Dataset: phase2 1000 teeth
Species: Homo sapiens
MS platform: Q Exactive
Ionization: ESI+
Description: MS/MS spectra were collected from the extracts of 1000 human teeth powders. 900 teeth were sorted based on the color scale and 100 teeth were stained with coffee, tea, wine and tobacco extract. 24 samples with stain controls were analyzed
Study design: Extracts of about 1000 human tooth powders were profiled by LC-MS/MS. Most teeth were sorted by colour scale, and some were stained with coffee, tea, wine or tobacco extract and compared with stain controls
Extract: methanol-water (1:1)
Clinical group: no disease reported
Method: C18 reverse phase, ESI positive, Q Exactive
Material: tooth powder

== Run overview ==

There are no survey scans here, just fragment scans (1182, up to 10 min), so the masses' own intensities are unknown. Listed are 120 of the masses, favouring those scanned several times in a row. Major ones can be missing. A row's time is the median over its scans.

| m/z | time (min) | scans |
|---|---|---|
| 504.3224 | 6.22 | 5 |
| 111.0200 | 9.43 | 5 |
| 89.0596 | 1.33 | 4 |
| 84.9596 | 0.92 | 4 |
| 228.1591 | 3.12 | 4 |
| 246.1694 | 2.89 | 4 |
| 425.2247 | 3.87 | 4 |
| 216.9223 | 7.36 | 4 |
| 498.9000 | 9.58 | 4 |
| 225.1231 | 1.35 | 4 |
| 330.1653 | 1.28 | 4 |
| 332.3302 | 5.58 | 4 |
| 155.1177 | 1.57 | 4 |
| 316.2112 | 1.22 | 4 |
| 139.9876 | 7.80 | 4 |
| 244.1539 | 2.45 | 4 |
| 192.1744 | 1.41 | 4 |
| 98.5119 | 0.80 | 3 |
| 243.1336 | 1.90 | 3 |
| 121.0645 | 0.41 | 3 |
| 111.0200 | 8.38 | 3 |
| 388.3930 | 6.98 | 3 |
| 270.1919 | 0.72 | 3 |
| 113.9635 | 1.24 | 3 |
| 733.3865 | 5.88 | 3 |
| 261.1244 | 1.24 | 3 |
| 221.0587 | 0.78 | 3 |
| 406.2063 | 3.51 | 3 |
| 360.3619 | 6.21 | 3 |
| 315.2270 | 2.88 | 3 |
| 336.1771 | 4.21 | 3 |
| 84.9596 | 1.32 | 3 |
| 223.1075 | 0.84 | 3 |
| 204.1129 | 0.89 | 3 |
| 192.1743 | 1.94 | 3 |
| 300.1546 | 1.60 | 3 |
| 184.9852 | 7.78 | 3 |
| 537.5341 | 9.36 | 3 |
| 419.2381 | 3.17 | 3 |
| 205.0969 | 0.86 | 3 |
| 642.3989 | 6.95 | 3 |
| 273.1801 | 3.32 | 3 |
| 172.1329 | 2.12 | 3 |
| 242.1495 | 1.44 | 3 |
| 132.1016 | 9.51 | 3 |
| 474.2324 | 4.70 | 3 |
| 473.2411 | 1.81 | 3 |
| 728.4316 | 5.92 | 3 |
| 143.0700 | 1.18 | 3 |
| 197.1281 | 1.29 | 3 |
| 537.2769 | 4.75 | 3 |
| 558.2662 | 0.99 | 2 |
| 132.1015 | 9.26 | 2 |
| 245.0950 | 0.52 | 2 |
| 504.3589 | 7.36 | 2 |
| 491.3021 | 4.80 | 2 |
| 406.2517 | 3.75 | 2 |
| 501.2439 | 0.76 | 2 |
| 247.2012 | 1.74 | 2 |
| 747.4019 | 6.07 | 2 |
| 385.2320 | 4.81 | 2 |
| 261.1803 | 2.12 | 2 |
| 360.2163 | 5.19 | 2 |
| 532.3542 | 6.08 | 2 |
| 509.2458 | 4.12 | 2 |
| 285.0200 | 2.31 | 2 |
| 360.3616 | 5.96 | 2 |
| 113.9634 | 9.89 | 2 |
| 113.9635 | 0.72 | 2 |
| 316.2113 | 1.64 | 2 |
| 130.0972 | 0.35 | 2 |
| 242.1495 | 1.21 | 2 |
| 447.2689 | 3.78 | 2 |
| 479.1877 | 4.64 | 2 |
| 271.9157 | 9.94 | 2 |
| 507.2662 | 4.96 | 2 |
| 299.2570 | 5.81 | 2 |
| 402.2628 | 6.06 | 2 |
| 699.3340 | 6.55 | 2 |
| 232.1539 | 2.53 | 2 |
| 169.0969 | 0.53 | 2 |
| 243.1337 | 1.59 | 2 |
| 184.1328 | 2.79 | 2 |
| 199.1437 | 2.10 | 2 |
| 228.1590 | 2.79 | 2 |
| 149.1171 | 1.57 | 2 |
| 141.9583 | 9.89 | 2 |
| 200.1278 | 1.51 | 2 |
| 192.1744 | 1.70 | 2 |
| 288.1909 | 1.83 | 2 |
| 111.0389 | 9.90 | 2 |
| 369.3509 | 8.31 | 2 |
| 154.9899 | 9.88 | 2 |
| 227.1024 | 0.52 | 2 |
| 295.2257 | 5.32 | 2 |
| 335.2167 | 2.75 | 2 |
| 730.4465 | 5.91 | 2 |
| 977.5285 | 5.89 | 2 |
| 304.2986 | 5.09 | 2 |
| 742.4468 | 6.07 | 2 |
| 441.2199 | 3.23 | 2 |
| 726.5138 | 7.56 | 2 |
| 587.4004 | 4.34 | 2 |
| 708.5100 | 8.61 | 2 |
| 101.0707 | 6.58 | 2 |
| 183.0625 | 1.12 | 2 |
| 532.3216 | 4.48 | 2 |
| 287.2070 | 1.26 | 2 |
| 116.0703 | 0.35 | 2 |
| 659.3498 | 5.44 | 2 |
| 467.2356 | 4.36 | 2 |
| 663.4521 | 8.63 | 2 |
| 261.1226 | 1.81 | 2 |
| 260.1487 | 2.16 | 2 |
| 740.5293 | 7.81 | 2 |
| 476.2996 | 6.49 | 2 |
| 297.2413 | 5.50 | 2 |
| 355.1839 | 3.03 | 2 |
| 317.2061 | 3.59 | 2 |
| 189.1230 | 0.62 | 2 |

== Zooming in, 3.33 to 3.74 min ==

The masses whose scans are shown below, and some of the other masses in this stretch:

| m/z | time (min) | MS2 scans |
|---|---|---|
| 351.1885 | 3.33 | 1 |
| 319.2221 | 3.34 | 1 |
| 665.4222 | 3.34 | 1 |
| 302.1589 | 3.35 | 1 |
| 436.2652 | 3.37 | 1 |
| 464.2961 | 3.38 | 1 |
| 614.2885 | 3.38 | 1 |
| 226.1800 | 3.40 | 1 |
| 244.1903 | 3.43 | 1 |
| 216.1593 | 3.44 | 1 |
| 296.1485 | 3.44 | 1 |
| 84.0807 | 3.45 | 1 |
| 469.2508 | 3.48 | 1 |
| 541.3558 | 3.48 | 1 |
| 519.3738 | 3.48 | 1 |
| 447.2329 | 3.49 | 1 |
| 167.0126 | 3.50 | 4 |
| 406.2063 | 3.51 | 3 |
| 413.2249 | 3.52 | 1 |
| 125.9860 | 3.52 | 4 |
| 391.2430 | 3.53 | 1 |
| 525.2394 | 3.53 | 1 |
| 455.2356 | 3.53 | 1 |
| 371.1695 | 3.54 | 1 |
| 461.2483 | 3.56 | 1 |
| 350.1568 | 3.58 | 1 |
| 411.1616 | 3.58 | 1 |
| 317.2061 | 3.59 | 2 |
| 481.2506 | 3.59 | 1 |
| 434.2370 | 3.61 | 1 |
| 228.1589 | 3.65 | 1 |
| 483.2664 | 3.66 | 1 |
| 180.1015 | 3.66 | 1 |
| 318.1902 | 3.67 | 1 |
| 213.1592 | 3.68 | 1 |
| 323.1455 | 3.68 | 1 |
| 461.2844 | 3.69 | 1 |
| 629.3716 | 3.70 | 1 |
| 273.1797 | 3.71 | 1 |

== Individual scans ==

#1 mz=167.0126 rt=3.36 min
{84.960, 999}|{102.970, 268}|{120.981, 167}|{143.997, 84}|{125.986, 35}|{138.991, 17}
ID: Likely inorganic or metal-containing ion.

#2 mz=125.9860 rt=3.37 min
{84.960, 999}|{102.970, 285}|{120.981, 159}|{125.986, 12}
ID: Likely calcium adduct ion: CaC3H4NO2+.

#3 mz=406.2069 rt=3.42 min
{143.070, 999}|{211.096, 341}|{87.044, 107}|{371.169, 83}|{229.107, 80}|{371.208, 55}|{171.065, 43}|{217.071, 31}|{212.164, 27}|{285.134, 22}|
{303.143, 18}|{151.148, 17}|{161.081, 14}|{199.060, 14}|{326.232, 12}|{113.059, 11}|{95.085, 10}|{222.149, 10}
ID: Ion C18H32NO9+, likely [M+NH4]+ of C18H28O9; structure open.
Peak assignments: 371.169 C18H27O8+ loss of H2O + NH3; 229.107 C11H17O5+; 211.096 C11H15O4+; 171.065 C8H11O4+; 143.070 C7H11O3+; 87.044 C4H7O2+

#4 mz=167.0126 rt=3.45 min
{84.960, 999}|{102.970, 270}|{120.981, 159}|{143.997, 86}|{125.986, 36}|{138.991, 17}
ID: Likely inorganic or metal-containing ion.

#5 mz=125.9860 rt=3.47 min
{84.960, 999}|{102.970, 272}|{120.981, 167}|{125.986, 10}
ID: Likely calcium adduct ion: CaC3H4NO2+.

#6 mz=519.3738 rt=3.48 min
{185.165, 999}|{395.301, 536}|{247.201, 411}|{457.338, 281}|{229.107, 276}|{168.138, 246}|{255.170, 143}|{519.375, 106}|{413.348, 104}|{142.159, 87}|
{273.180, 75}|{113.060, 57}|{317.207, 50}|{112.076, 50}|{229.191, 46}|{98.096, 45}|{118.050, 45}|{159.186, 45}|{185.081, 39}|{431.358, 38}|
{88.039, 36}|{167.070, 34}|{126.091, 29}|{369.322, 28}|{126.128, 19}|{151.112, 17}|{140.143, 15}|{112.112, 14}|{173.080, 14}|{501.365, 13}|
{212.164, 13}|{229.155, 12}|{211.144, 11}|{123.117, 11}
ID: Ion C25H51N4O7+, likely [M+H]+ of C25H50N4O7; structure open. Likely class: Carboxylic acids and derivatives.
Peak assignments: 519.375 C25H51N4O7+ (precursor); 457.338 C23H45N4O5+ loss of C2H6O2; 413.348 C22H45N4O3+; 395.301 C20H43O7+; 317.207 C15H29N2O5+; 273.180 C13H25N2O4+; 255.170 C13H23N2O3+; 247.201 C12H27N2O3+; 229.191 C12H25N2O2+; 229.107 C11H17O5+; 185.165 C10H21N2O+; 168.138 C10H18NO+; 159.186 C9H23N2+; 142.159 C9H20N+; 118.050 C4H8NO3+; 113.060 C6H9O2+; 112.076 C6H10NO+; 98.096 C6H12N+
Candidates for C25H50N4O7 [M+H]+, with the chance of each: O=C(NCCCCCCCCCNC(=O)OCCO)NCCCCCCCCCNC(=O)OCCO (in silico): 20%; something else: 80%

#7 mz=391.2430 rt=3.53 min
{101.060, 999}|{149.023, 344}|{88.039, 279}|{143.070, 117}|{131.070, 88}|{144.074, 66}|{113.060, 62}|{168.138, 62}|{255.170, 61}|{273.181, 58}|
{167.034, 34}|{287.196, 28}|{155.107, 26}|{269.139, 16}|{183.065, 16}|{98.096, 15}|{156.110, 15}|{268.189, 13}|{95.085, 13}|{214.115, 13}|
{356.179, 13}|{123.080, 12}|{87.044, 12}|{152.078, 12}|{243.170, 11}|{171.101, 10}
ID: Tentative composition C18H35N2O7+. This ion alone may not settle the call.
Peak assignments: 273.181 C13H25N2O4+; 255.170 C13H23N2O3+; 168.138 C10H18NO+; 149.023 C8H5O3+; 143.070 C7H11O3+; 131.070 C6H11O3+; 113.060 C6H9O2+; 101.060 C5H9O2+; 88.039 C3H6NO2+

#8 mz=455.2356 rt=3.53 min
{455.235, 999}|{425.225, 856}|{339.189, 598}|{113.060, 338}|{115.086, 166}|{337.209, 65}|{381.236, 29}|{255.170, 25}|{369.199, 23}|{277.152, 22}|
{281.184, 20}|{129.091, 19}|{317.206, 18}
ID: Tentative formulas, best first: C18H31N8O6+, score 0.10. Precursor loses CH2O to 425.225. By mass alone: 115.086 C5H11N2O+, 113.060 C6H9O2+.

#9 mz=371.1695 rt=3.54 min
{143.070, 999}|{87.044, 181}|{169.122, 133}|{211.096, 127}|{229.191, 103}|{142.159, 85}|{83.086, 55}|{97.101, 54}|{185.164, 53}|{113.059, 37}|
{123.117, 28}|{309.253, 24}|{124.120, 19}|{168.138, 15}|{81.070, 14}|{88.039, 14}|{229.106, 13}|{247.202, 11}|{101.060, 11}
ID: Appears at about the same time as scan 3, and the two masses fit one molecule, C18H28O9, as [M+NH4]+ there and [M+H-H2O]+ here. So this ion is probably C18H27O8+.
Peak assignments: 211.096 C11H15O4+; 169.122 C10H17O2+; 143.070 C7H11O3+; 97.101 C7H13+; 87.044 C4H7O2+; 83.086 C6H11+

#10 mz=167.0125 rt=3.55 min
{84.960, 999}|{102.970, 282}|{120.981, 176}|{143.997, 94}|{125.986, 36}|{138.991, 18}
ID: Likely inorganic or metal-containing ion.

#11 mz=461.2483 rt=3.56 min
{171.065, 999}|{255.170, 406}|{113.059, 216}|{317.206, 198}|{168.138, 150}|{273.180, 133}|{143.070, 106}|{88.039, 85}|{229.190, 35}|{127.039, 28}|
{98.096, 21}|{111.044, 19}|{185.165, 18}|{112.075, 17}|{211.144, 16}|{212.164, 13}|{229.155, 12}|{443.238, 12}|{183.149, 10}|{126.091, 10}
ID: Tentative composition C21H37N2O9+.
Peak assignments: 317.206 C15H29N2O5+; 273.180 C13H25N2O4+; 255.170 C13H23N2O3+; 171.065 C8H11O4+; 168.138 C10H18NO+; 143.070 C7H11O3+; 113.059 C6H9O2+; 88.039 C3H6NO2+

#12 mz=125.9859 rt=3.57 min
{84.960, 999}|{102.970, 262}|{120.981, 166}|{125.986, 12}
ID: Likely calcium adduct ion: CaC3H4NO2+.

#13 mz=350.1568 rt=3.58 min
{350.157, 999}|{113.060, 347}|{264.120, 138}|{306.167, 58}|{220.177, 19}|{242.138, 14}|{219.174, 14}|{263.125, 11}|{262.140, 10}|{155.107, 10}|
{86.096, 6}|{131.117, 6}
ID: Tentative composition C16H25NNaO6+.
Peak assignments: 350.157 C16H25NNaO6+ (precursor); 306.167 C15H25NNaO4+ loss of CO2; 264.120 C12H19NNaO4+ loss of C4H6O2; 242.138 C12H20NO4+; 219.174 C15H23O+; 113.060 C6H9O2+

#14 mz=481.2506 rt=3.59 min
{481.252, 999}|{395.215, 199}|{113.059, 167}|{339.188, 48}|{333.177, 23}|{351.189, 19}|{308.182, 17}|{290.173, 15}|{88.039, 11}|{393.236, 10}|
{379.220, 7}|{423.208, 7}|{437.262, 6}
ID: By mass alone: 113.059 C6H9O2+, 88.039 C3H6NO2+.

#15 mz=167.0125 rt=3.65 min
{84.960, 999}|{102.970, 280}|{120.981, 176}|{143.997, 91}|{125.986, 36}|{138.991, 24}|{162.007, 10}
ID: Likely inorganic or metal-containing ion.

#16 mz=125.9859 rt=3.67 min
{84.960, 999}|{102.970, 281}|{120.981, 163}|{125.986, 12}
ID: Likely calcium adduct ion: CaC3H4NO2+.

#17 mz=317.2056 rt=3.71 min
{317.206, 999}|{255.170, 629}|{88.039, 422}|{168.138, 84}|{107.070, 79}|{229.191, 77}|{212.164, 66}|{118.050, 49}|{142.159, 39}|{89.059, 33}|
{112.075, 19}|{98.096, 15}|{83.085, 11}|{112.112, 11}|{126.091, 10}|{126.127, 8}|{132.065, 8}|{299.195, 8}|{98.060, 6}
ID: Tentative composition C15H29N2O5+. This scan alone may not settle the call.
Peak assignments: 317.206 C15H29N2O5+ (precursor); 255.170 C13H23N2O3+ loss of C2H6O2; 229.191 C12H25N2O2+ loss of C3H4O3; 212.164 C12H22NO2+; 168.138 C10H18NO+; 142.159 C9H20N+; 118.050 C4H8NO3+; 107.070 C4H11O3+; 89.059 C4H9O2+; 88.039 C3H6NO2+

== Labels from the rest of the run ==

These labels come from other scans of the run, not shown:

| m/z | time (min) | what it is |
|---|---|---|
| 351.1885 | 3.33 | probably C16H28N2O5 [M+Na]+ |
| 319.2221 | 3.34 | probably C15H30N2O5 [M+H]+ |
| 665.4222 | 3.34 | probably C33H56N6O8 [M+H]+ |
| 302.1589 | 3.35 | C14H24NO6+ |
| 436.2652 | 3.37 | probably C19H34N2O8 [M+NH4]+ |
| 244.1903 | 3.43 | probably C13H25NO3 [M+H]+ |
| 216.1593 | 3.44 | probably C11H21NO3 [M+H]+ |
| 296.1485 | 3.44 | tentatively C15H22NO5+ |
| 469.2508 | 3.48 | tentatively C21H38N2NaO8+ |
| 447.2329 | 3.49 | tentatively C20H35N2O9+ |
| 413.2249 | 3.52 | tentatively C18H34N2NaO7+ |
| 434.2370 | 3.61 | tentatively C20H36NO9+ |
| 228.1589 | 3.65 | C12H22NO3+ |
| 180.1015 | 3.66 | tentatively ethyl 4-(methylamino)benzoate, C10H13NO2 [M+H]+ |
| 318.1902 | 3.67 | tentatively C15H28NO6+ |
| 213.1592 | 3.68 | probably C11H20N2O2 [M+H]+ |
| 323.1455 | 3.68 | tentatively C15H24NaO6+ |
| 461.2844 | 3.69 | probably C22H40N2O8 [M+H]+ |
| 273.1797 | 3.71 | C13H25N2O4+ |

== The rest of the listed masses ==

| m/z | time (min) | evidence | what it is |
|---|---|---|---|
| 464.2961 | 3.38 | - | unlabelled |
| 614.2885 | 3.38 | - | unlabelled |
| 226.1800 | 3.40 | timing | probably [M+H-H2O]+ of the molecule that gives 244.1903 (C13H25NO3) |
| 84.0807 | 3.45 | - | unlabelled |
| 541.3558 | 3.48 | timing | probably [M+Na]+ of the molecule that gives 519.3738 (C25H50N4O7) |
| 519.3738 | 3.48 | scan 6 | probably C25H50N4O7 [M+H]+ |
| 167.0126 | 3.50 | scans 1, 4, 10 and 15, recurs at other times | probably an inorganic or metal-containing ion (perhaps background, or a peak's tail) |
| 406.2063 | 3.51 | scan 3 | probably C18H28O9 [M+NH4]+ |
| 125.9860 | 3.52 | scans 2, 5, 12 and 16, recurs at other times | probably a calcium adduct ion (perhaps background, or a peak's tail) |
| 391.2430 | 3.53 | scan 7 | tentatively C18H35N2O7+ |
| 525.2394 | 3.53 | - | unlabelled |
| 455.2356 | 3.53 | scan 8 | unlabelled |
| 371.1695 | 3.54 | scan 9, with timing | probably [M+H-H2O]+ of the molecule that gives 406.2063 (C18H28O9) |
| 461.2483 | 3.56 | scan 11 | tentatively C21H37N2O9+ |
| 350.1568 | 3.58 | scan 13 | tentatively C16H25NNaO6+ |
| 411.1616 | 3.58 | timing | probably [M+Na]+ of the molecule that gives 406.2063 (C18H28O9) |
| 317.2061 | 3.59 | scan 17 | tentatively C15H29N2O5+ |
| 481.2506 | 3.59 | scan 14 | unlabelled |
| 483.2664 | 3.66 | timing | probably [M+Na]+ of the molecule that gives 461.2844 (C22H40N2O8) |
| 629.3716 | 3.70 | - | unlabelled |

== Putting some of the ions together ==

- At 3.43 min, 2 masses probably come from one molecule, C13H25NO3: 244.1903 [M+H]+ and 226.1800 [M+H-H2O]+.
- At 3.48 min, 2 masses probably come from one molecule, C25H50N4O7: 519.3738 [M+H]+ and 541.3558 [M+Na]+.
- At 3.51 min, 3 masses probably come from one molecule, C18H28O9: 406.2063 [M+NH4]+, 411.1616 [M+Na]+ and 371.1695 [M+H-H2O]+.
- At 3.69 min, 2 masses probably come from one molecule, C22H40N2O8: 461.2844 [M+H]+ and 483.2664 [M+Na]+.